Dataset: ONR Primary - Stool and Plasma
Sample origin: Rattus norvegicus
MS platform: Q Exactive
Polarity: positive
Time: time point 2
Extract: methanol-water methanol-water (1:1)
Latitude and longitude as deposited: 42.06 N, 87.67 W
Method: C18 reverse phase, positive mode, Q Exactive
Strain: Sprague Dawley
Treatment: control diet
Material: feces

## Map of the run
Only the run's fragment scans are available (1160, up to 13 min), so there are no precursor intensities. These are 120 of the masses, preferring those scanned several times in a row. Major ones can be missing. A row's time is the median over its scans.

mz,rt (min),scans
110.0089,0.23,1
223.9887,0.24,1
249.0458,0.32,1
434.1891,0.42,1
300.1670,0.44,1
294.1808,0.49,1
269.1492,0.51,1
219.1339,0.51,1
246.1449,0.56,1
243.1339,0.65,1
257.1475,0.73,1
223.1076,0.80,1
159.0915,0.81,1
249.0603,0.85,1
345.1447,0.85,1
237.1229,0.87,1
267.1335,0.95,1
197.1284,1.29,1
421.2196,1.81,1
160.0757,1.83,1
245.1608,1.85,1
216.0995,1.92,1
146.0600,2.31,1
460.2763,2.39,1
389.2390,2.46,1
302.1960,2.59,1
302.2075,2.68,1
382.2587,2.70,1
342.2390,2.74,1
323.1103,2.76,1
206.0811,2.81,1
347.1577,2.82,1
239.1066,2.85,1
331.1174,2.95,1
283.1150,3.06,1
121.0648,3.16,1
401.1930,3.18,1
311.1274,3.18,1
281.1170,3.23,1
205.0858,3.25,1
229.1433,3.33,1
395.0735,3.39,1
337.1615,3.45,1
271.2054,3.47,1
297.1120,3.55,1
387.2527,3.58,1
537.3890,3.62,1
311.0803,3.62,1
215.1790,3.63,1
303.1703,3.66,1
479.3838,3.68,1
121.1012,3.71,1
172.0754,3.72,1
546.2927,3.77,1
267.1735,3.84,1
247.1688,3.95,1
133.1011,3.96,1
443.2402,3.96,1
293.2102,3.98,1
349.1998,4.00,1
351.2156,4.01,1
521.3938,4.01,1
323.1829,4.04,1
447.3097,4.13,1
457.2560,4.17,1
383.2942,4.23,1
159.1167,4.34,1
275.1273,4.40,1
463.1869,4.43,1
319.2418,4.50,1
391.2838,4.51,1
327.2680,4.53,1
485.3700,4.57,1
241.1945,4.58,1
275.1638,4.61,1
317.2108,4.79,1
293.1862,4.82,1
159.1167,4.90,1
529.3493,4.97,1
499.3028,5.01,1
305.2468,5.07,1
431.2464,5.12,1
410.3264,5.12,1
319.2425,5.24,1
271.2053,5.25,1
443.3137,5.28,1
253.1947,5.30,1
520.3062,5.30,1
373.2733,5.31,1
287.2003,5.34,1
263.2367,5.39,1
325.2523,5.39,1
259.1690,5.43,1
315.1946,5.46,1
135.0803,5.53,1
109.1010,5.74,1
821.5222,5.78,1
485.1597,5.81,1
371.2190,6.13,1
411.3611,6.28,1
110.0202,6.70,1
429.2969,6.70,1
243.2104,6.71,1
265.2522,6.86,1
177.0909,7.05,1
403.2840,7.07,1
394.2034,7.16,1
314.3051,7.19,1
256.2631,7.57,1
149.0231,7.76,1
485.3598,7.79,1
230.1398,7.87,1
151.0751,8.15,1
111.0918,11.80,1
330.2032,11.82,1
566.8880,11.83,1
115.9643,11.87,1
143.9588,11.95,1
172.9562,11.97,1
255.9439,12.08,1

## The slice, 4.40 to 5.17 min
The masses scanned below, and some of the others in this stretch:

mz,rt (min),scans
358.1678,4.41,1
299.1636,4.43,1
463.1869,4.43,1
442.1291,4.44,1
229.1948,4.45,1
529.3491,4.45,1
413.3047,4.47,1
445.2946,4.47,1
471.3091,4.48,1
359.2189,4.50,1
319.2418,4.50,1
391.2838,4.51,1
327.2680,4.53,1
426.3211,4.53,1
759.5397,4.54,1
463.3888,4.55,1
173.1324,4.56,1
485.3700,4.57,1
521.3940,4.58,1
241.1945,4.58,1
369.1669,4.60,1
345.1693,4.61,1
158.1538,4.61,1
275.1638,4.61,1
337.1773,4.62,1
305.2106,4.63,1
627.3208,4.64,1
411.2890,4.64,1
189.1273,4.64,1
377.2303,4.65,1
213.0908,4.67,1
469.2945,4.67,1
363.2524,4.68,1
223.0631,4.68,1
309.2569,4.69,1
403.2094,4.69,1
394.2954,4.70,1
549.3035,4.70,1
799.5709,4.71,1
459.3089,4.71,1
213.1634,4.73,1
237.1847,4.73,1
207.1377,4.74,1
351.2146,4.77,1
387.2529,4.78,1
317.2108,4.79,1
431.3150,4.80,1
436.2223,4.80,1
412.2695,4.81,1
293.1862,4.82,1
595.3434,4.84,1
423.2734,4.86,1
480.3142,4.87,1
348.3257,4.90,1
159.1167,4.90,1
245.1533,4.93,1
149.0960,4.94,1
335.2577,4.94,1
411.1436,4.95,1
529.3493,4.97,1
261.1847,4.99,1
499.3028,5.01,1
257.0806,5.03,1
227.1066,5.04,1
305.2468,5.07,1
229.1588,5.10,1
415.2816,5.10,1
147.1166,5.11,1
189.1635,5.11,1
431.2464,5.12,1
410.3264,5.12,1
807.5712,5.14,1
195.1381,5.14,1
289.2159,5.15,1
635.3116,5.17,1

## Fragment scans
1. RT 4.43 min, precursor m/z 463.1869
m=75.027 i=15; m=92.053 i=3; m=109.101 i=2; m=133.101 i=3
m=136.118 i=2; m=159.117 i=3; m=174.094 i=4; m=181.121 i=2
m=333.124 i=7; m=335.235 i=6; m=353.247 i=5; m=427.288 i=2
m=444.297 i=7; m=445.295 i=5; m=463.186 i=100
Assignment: By mass alone: 159.117 C12H15+, 133.101 C10H13+, 109.101 C8H13+. No formula scored well. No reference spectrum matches.

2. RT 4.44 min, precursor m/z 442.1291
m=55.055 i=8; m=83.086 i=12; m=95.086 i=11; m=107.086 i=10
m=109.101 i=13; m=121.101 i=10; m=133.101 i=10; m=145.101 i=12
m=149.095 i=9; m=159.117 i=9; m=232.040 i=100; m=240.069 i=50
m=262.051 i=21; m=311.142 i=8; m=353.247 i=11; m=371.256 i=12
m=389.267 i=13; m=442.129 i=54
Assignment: By mass alone: 159.117 C12H15+, 145.101 C11H13+, 133.101 C10H13+, 121.101 C9H13+, 109.101 C8H13+, 107.086 C8H11+, 95.086 C7H11+, 55.055 C4H7+. No formula scored well. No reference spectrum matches.

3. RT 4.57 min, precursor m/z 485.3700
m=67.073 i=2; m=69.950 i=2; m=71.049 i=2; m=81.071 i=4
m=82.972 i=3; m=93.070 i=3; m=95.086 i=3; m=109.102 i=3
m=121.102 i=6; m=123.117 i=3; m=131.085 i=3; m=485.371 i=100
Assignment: Likely formula C28H50N2O3 ([M+Na]+, ion C28H50N2NaO3+). Confidence 0.91. Class: Steroids and steroid derivatives. This ion alone may not settle the call.
Peak formulas, by exact mass:
- 71.049 C4H7O+
- 81.071 C6H9+
- 93.070 C7H9+
- 95.086 C7H11+
- 109.102 C8H13+
- 121.102 C9H13+
- 123.117 C9H15+
- 131.085 C10H11+
- 485.371 precursor

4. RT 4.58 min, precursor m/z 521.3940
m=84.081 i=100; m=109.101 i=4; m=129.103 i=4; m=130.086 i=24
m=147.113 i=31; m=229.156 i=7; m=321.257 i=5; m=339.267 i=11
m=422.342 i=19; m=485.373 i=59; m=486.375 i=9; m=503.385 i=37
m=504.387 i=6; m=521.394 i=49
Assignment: Likely formula C30H52N2O5 ([M+H]+, ion C30H53N2O5+). Confidence 0.95. Class: Steroids and steroid derivatives.
Peak formulas, by exact mass:
- 84.081 C5H10N+
- 109.101 C8H13+
- 129.103 C6H13N2O+
- 130.086 C6H12NO2+
- 147.113 C6H15N2O2+
- 229.156 C11H21N2O3+
- 422.342 C29H44NO+
- 485.373 C30H49N2O3+
- 503.385 C30H51N2O4+
- 521.394 precursor
Candidates for C30H52N2O5 [M+H]+, with the chance of each:
- 0.05 Lys-CDCA, CC(CCC(=O)NC(CCCCN)C(=O)O)C1CCC2C3C(O)CC4CC(O)CCC4(C)C3CCC12C
- 0.04 CC(CCC(=O)NCCCCC(N)C(=O)O)C1CCC2C3C(O)CC4CC(O)CCC4(C)C3CCC12C (in silico)
- 0.04 CC(CCC(=O)NCCCCC(N)C(=O)O)C1CCC2C3CCC4CC(O)CCC4(C)C3CC(O)C12C
- 0.04 CC(CCC(=O)NCCCCC(N)C(=O)O)C1CCC2C3CC(O)C4CC(O)CCC4(C)C3CCC12C (in silico)
- 0.83 none of these

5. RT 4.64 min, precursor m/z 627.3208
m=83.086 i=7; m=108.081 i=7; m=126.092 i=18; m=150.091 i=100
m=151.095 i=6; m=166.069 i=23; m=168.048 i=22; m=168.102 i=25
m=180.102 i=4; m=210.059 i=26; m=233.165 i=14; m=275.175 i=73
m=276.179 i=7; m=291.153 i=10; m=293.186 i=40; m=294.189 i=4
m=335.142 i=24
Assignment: Ion formula probably C33H47N4O6S+. Confidence 0.81.
Peak formulas, by exact mass:
- 83.086 C6H11+
- 108.081 C7H10N+
- 126.092 C7H12NO+
- 150.091 C9H12NO+
- 166.069 C9H12NS+
- 168.048 C8H10NOS+
- 168.102 C9H14NO2+
- 180.102 C10H14NO2+
- 210.059 C10H12NO2S+
- 233.165 C14H21N2O+
- 275.175 C16H23N2O2+
- 291.153 C16H23N2OS+
- 293.186 C16H25N2O3+

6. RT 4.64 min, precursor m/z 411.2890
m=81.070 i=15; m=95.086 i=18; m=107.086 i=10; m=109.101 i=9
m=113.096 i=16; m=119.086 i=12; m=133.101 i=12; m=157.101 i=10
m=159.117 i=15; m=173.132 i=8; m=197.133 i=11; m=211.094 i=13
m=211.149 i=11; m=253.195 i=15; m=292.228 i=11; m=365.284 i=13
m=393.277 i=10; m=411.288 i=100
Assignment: Composition C27H39O3+; not identified further. Confidence 1.00.
Peak formulas, by exact mass:
- 81.070 C6H9+
- 95.086 C7H11+
- 107.086 C8H11+
- 109.101 C8H13+
- 113.096 C7H13O+
- 119.086 C9H11+
- 133.101 C10H13+
- 157.101 C12H13+
- 159.117 C12H15+
- 173.132 C13H17+
- 197.133 C15H17+
- 211.149 C16H19+
- 253.195 C19H25+
- 365.284 C26H37O+
- 411.288 precursor

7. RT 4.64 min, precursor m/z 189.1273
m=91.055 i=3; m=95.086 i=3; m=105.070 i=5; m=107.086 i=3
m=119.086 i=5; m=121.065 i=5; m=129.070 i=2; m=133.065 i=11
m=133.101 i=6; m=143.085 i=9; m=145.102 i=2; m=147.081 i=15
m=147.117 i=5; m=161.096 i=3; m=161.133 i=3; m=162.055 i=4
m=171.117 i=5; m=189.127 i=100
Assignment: Composition C13H17O+; not identified further. Confidence 1.00.
Peak formulas, by exact mass:
- 91.055 C7H7+
- 95.086 C7H11+
- 105.070 C8H9+
- 107.086 C8H11+
- 119.086 C9H11+
- 121.065 C8H9O+
- 129.070 C10H9+
- 133.065 C9H9O+
- 133.101 C10H13+
- 143.085 C11H11+
- 145.102 C11H13+
- 147.081 C10H11O+
- 147.117 C11H15+
- 161.096 C11H13O+
- 161.133 C12H17+
- 171.117 C13H15+
- 189.127 precursor

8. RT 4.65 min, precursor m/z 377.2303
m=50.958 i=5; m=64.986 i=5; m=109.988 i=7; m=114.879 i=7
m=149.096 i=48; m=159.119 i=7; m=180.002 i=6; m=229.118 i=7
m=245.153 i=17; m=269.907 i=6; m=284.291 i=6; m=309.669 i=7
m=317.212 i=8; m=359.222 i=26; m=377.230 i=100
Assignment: Ion formula probably C20H34NaO5+. A better scan would help confirm this.

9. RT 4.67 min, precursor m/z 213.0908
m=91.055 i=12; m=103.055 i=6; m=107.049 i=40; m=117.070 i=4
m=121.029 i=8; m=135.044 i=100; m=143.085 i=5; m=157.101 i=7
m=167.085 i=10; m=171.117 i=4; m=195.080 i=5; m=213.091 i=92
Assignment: Composition C14H13O2+; not identified further. Confidence 1.00. Class: Stilbenes.
Peak formulas, by exact mass:
- 91.055 C7H7+
- 103.055 C8H7+
- 107.049 C7H7O+
- 117.070 C9H9+
- 121.029 C7H5O2+
- 135.044 C8H7O2+
- 143.085 C11H11+
- 157.101 C12H13+
- 167.085 C13H11+
- 195.080 C14H11O+
- 213.091 precursor

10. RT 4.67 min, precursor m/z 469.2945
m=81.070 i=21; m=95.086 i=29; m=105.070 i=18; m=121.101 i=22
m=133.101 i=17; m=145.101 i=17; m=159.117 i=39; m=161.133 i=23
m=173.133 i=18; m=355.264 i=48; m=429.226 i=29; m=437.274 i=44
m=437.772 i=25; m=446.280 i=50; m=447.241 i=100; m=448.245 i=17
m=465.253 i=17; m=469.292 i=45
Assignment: By mass alone: 173.133 C13H17+, 161.133 C12H17+, 159.117 C12H15+, 145.101 C11H13+, 133.101 C10H13+, 121.101 C9H13+, 105.070 C8H9+, 95.086 C7H11+, 81.070 C6H9+. No formula scored well. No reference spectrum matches.

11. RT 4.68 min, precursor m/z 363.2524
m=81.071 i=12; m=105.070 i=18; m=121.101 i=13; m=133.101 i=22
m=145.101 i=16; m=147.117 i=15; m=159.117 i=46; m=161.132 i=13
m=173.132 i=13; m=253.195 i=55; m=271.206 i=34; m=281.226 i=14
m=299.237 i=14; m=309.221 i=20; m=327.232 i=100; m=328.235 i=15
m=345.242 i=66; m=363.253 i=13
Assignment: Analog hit: Digitoxigenin | CC12CCC(O)CC1CCC1C2CCC2(C)C(C3=CC(=O)OC3)CCC12O | [M+H]+ | delta -12.0000 | -C. So [M+H]+ of C22H34O4. The scaffold is a hypothesis.
Peak formulas, by exact mass:
- 81.071 C6H9+
- 105.070 C8H9+
- 121.101 C9H13+
- 133.101 C10H13+
- 145.101 C11H13+
- 147.117 C11H15+
- 159.117 C12H15+
- 161.132 C12H17+
- 173.132 C13H17+
- 281.226 C21H29+
- 309.221 C22H29O+
- 327.232 C22H31O2+
- 345.242 C22H33O3+
- 363.253 precursor

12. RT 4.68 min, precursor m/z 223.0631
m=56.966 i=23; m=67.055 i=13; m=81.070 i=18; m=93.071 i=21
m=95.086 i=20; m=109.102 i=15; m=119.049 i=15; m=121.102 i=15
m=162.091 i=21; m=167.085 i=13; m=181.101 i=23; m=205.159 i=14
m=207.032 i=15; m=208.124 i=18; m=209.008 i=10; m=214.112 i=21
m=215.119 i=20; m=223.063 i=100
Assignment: By mass alone: 95.086 C7H11+, 93.071 C7H9+, 81.070 C6H9+, 67.055 C5H7+. No formula scored well. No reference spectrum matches.

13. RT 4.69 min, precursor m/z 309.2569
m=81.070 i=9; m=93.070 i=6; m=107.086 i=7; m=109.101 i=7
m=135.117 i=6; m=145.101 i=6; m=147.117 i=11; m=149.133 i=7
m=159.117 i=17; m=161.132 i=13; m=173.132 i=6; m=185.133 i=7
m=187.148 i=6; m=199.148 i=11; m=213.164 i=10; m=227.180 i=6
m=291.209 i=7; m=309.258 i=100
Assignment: Composition C23H33+; not identified further. This ion alone may not settle the call. Confidence 0.96.
Peak formulas, by exact mass:
- 81.070 C6H9+
- 93.070 C7H9+
- 107.086 C8H11+
- 109.101 C8H13+
- 135.117 C10H15+
- 145.101 C11H13+
- 147.117 C11H15+
- 149.133 C11H17+
- 159.117 C12H15+
- 161.132 C12H17+
- 173.132 C13H17+
- 185.133 C14H17+
- 187.148 C14H19+
- 199.148 C15H19+
- 213.164 C16H21+
- 227.180 C17H23+
- 309.258 precursor

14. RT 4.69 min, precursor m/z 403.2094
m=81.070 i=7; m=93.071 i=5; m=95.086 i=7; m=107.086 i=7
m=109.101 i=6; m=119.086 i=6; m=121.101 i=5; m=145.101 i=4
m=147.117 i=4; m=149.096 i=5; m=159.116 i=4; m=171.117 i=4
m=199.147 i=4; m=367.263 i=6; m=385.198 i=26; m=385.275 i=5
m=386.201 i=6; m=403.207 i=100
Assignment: Likely formula C21H32O6 ([M+Na]+, ion C21H32NaO6+). Confidence 0.74.
Peak formulas, by exact mass:
- 81.070 C6H9+
- 93.071 C7H9+
- 95.086 C7H11+
- 107.086 C8H11+
- 109.101 C8H13+
- 119.086 C9H11+
- 121.101 C9H13+
- 145.101 C11H13+
- 147.117 C11H15+
- 149.096 C10H13O+
- 159.116 C12H15+
- 171.117 C13H15+
- 199.147 C15H19+
- 385.198 C21H30NaO5+
- 403.207 precursor

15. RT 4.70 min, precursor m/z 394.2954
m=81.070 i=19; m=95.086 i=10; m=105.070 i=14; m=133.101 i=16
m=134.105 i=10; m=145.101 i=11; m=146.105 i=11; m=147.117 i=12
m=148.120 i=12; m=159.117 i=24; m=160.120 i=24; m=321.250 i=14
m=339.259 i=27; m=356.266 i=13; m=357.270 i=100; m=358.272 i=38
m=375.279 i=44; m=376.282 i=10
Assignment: Ion formula probably C23H40NO4+. This ion alone may not settle the call.

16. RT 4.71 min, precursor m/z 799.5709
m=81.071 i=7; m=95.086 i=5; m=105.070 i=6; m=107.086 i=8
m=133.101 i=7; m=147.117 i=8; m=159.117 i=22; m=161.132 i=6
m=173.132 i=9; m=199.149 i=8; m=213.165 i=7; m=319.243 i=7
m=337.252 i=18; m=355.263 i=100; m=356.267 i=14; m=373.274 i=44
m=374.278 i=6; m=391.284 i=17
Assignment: Ion formula probably C48H79O9+. This ion alone may not settle the call. Confidence 0.89.
Peak formulas, by exact mass:
- 81.071 C6H9+
- 95.086 C7H11+
- 105.070 C8H9+
- 107.086 C8H11+
- 133.101 C10H13+
- 147.117 C11H15+
- 159.117 C12H15+
- 161.132 C12H17+
- 173.132 C13H17+
- 199.149 C15H19+
- 213.165 C16H21+
- 319.243 C24H31+
- 337.252 C24H33O+
- 355.263 C24H35O2+
- 373.274 C24H37O3+
- 391.284 C24H39O4+

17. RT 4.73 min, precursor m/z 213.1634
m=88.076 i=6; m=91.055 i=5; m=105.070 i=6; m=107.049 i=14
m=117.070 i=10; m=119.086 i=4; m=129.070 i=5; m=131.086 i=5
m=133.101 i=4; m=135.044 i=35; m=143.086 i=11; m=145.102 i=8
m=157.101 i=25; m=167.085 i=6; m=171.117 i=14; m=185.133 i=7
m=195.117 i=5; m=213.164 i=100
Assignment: Ion formula probably C16H21+. Confidence 0.82.
Peak formulas, by exact mass:
- 91.055 C7H7+
- 105.070 C8H9+
- 117.070 C9H9+
- 119.086 C9H11+
- 129.070 C10H9+
- 131.086 C10H11+
- 133.101 C10H13+
- 143.086 C11H11+
- 145.102 C11H13+
- 157.101 C12H13+
- 171.117 C13H15+
- 185.133 C14H17+
- 213.164 precursor

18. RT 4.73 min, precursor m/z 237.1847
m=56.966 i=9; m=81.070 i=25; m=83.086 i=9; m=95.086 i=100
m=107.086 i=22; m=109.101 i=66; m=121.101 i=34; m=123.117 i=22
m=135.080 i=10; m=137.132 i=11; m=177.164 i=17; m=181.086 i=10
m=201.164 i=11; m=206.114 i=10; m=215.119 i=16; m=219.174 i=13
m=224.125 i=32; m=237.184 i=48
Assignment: Likely formula C15H24O2 ([M+H]+, ion C15H25O2+). Confidence 0.73.
Peak formulas, by exact mass:
- 81.070 C6H9+
- 83.086 C6H11+
- 95.086 C7H11+
- 107.086 C8H11+
- 109.101 C8H13+
- 121.101 C9H13+
- 123.117 C9H15+
- 135.080 C9H11O+
- 137.132 C10H17+
- 177.164 C13H21+
- 201.164 C15H21+
- 219.174 C15H23O+
- 237.184 precursor
Candidates for C15H24O2 [M+H]+, with the chance of each:
- 0.10 farnesoic acid, CC(C)=CCCC(C)=CCCC(C)=CC(=O)O
- 0.03 CC1=C(CC2CC(=O)OC2C)C(C)(C)CCC1
- 0.03 3,5,6,10-tetramethylundeca-2,4,9-trienoic acid, CC(C)=CCCC(C)C(C)=CC(C)=CC(=O)O
- 0.84 none of these

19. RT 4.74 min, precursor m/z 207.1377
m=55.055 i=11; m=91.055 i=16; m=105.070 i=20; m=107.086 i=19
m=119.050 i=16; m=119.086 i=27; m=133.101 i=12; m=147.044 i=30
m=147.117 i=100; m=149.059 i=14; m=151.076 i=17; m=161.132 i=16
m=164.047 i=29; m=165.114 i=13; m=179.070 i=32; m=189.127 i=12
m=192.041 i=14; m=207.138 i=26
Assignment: Composition C13H19O2+; not identified further. Confidence 1.00.
Peak formulas, by exact mass:
- 55.055 C4H7+
- 91.055 C7H7+
- 105.070 C8H9+
- 107.086 C8H11+
- 119.050 C8H7O+
- 119.086 C9H11+
- 133.101 C10H13+
- 147.117 C11H15+
- 149.059 C9H9O2+
- 151.076 C9H11O2+
- 161.132 C12H17+
- 189.127 C13H17O+
- 207.138 precursor

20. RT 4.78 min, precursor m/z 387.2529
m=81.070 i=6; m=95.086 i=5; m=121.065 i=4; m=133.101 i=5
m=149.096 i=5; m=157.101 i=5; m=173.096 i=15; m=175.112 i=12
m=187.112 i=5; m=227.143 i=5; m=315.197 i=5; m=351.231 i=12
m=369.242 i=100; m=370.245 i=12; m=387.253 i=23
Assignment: Level 3: related to the [M+H-2H2O]+ ion of Muricholic acid, CC(CCC(=O)O)C1CCC2C3C(O)C(O)C4CC(O)CCC4(C)C3CCC12C, with +O -H2 (+13.9793 Da). That gives C24H35O4+. The scaffold is a hypothesis.
Peak formulas, by exact mass:
- 81.070 C6H9+
- 95.086 C7H11+
- 121.065 C8H9O+
- 133.101 C10H13+
- 149.096 C10H13O+
- 157.101 C12H13+
- 173.096 C12H13O+
- 175.112 C12H15O+
- 187.112 C13H15O+
- 227.143 C16H19O+
- 351.231 C24H31O2+
- 369.242 C24H33O3+
- 387.253 precursor

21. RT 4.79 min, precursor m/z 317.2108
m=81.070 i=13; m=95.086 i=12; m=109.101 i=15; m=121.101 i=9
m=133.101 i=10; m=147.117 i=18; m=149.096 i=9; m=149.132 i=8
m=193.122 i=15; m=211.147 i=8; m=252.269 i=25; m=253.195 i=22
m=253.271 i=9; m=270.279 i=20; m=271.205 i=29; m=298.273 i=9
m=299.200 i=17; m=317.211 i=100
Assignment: Composition C20H29O3+; not identified further. Confidence 1.00.
Peak formulas, by exact mass:
- 81.070 C6H9+
- 95.086 C7H11+
- 109.101 C8H13+
- 121.101 C9H13+
- 133.101 C10H13+
- 147.117 C11H15+
- 149.096 C10H13O+
- 149.132 C11H17+
- 193.122 C12H17O2+
- 211.147 C16H19+
- 253.195 C19H25+
- 271.205 C19H27O+
- 299.200 C20H27O2+
- 317.211 precursor
Candidates, with the chance of each:
- 0.09 CC(C)(O)c1ccc2c(c1)CCC1C(C)(C(=O)O)CCCC21C as [M+H]+
- 0.06 12-hydroxy-kaura-9(11),16-dien-18-oic acid, C=C1CC23CCC4C(C)(C(=O)O)CCCC4(C)C2=CC(O)C1C3 as [M+H]+
- 0.05 CC(C)C1(O)C=C2C(=O)CC3C(C)(C(=O)O)CCCC3(C)C2CC1 as [M+H-H2O]+
- 0.03 CC(C)c1ccc2c(c1)C(O)CC1C(C)(C(=O)O)CCCC21C as [M+H]+
- 0.77 none of these

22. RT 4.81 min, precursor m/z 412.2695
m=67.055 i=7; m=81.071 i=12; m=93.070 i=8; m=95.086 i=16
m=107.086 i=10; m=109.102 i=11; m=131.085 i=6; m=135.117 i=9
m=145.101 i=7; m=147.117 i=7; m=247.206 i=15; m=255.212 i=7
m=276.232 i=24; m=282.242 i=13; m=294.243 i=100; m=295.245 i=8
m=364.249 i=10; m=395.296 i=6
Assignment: Composition C22H38NO6+; not identified further. Confidence 0.97.
Peak formulas, by exact mass:
- 67.055 C5H7+
- 81.071 C6H9+
- 93.070 C7H9+
- 95.086 C7H11+
- 107.086 C8H11+
- 109.102 C8H13+
- 131.085 C10H11+
- 135.117 C10H15+
- 145.101 C11H13+
- 147.117 C11H15+
- 247.206 C17H27O+
- 276.232 C18H30NO+
- 282.242 C17H32NO2+
- 294.243 C18H32NO2+
- 364.249 C21H34NO4+

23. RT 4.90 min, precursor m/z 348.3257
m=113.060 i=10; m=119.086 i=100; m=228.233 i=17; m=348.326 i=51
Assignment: Likely formula C23H42NO ([M]+, ion C23H42NO+). Confidence 0.90. Class: Benzene and substituted derivatives.
Peak formulas, by exact mass:
- 119.086 C9H11+
- 228.233 C14H30NO+
- 348.326 precursor
Candidates for C23H42NO [M]+, with the chance of each:
- 0.16 CCc1ccc(C[N+](C)(C)CCCCCCCCCCCCO)cc1 (in silico)
- 0.84 none of these

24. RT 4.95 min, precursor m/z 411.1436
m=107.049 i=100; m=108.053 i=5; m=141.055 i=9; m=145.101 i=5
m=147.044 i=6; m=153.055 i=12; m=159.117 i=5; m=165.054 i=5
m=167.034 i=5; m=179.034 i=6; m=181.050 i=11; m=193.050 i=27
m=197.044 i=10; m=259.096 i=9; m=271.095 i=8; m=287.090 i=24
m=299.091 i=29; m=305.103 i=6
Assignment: Likely formula C23H22O7 ([M+H]+, ion C23H23O7+). Confidence 0.96. Class: Diarylheptanoids.
Peak formulas, by exact mass:
- 107.049 C7H7O+
- 141.055 C7H9O3+
- 145.101 C11H13+
- 147.044 C9H7O2+
- 153.055 C8H9O3+
- 159.117 C12H15+
- 165.054 C9H9O3+
- 167.034 C8H7O4+
- 179.034 C9H7O4+
- 181.050 C9H9O4+
- 193.050 C10H9O4+
- 197.044 C9H9O5+
- 259.096 C15H15O4+
- 287.090 C16H15O5+
- 299.091 C17H15O5+
- 305.103 C16H17O6+

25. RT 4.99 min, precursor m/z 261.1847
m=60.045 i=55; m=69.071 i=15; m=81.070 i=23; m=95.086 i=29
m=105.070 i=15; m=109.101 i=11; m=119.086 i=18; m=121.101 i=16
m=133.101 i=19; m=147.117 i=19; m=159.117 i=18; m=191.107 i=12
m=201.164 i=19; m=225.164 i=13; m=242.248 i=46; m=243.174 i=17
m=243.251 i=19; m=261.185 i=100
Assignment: Ion formula probably C17H25O2+. Confidence 0.76.
Peak formulas, by exact mass:
- 69.071 C5H9+
- 81.070 C6H9+
- 95.086 C7H11+
- 105.070 C8H9+
- 109.101 C8H13+
- 119.086 C9H11+
- 121.101 C9H13+
- 133.101 C10H13+
- 147.117 C11H15+
- 159.117 C12H15+
- 191.107 C12H15O2+
- 201.164 C15H21+
- 225.164 C17H21+
- 243.174 C17H23O+
- 261.185 precursor

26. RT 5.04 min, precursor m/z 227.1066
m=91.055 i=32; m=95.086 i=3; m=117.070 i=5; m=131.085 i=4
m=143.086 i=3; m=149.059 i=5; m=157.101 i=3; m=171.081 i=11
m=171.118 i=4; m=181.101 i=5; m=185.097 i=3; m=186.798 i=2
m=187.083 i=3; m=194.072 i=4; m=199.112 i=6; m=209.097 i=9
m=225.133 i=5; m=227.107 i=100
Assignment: Composition C15H15O2+; not identified further. Confidence 1.00.
Peak formulas, by exact mass:
- 91.055 C7H7+
- 95.086 C7H11+
- 117.070 C9H9+
- 131.085 C10H11+
- 143.086 C11H11+
- 149.059 C9H9O2+
- 157.101 C12H13+
- 171.081 C12H11O+
- 171.118 C13H15+
- 181.101 C14H13+
- 185.097 C13H13O+
- 194.072 C14H10O+•
- 199.112 C14H15O+
- 209.097 C15H13O+
- 227.107 precursor

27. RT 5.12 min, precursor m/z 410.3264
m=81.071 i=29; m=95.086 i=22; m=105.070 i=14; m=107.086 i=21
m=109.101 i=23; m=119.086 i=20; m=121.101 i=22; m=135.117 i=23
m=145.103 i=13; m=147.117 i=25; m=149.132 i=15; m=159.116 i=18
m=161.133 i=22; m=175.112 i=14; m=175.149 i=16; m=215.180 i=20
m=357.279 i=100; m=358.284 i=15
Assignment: C24H40O4, [M+NH4]+: ChenoDeoxyCholic acid or an isomer (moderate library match). CC(CCC(=O)O)C1CCC2C3C(O)CC4CC(O)CCC4(C)C3CCC12C The spectrum does not separate it from Deoxycholic acid (CC(CCC(=O)O)C1CCC2C3CCC4CC(O)CCC4(C)C3CC(O)C12C). Belongs to Lipids and lipid-like molecules / Steroids and steroid derivatives.
Peak formulas, by exact mass:
- 81.071 C6H9+
- 95.086 C7H11+
- 105.070 C8H9+
- 107.086 C8H11+
- 109.101 C8H13+
- 119.086 C9H11+
- 121.101 C9H13+
- 135.117 C10H15+
- 147.117 C11H15+
- 149.132 C11H17+
- 159.116 C12H15+
- 161.133 C12H17+
- 175.149 C13H19+
- 215.180 C16H23+
- 357.279 C24H37O2+

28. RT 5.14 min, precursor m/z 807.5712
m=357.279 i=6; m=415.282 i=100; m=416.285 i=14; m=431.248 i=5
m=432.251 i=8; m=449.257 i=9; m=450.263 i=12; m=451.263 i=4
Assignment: Elutes with scan 27, and together they fit one molecule, C24H40O4, as [M+NH4]+ there and [2M+Na]+ here. That would make the ion C48H80NaO8+.
Peak formulas, by exact mass:
- 357.279 C24H37O2+
- 415.282 C24H40NaO4+
- 450.263 C25H38O7+•

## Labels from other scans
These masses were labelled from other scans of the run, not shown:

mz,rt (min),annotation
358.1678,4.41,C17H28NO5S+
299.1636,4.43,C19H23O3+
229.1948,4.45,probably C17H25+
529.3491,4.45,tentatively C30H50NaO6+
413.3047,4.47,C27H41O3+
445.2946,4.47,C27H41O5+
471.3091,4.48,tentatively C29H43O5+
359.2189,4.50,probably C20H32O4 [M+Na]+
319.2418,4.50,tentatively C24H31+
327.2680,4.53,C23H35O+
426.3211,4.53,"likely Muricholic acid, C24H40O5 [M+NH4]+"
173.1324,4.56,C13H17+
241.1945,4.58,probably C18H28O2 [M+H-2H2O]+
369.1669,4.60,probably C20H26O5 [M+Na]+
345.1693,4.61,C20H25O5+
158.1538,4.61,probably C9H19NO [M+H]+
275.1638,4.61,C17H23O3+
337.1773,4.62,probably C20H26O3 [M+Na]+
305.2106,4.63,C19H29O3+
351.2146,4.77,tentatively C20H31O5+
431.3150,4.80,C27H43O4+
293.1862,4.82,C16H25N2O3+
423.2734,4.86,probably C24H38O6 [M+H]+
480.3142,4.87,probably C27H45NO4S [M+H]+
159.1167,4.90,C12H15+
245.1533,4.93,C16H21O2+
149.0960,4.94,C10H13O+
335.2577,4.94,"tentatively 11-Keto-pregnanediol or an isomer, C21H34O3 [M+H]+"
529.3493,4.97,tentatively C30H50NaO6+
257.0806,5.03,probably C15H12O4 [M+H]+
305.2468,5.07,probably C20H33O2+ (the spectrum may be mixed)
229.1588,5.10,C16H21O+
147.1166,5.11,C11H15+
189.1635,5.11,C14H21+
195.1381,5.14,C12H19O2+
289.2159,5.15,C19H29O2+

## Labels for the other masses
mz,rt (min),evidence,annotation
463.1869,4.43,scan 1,not assigned
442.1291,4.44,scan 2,not assigned
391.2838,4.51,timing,probably [M+H-H2O]+ of the molecule that gives 426.3211 (likely Muricholic acid)
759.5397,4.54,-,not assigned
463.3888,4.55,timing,probably [M+H]+ of the molecule that gives 485.3700 (C28H50N2O3)
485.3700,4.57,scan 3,probably C28H50N2O3 [M+Na]+
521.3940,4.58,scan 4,probably C30H52N2O5 [M+H]+
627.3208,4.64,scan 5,tentatively C33H47N4O6S+
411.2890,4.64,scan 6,C27H39O3+
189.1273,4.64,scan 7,C13H17O+
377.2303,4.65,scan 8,tentatively C20H34NaO5+
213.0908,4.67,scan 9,C14H13O2+
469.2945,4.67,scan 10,not assigned
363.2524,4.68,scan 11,probably C22H34O4 [M+H]+
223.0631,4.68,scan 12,not assigned
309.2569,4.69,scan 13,probably C23H33+
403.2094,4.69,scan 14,probably C21H32O6 [M+Na]+
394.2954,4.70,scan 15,tentatively C23H40NO4+
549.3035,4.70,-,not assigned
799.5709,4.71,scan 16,tentatively C48H79O9+
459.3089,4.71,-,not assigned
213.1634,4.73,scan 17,tentatively C16H21+
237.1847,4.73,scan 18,probably C15H24O2 [M+H]+
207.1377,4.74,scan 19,C13H19O2+
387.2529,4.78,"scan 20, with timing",probably [M+H-2H2O]+ of the molecule that gives 423.2734 (C24H38O6)
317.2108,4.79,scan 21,C20H29O3+
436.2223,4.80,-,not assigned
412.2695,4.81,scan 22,C22H38NO6+
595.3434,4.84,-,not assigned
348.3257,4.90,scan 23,probably C23H42NO [M]+
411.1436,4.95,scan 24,probably C23H22O7 [M+H]+
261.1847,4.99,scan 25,tentatively C17H25O2+
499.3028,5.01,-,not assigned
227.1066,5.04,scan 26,C15H15O2+
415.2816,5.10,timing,probably [M+Na]+ of the molecule that gives 410.3264 (tentatively ChenoDeoxyCholic acid or an isomer)
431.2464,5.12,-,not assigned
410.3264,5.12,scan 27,"tentatively ChenoDeoxyCholic acid or an isomer, C24H40O4 [M+NH4]+"
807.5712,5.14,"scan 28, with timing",probably [2M+Na]+ of the molecule that gives 410.3264 (tentatively ChenoDeoxyCholic acid or an isomer)
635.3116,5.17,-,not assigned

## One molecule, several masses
- At 4.53 min, 2 masses probably come from one molecule, likely Muricholic acid (C24H40O5): 426.3211 [M+NH4]+ and 391.2838 [M+H-H2O]+.
- At 4.57 min, 2 masses probably come from one molecule, C28H50N2O3: 485.3700 [M+Na]+ and 463.3888 [M+H]+.
- At 4.86 min, 2 masses probably come from one molecule, C24H38O6: 423.2734 [M+H]+ and 387.2529 [M+H-2H2O]+.
- At 5.12 min, 3 masses probably come from one molecule, tentatively ChenoDeoxyCholic acid or an isomer (C24H40O4): 410.3264 [M+NH4]+, 415.2816 [M+Na]+ and 807.5712 [2M+Na]+.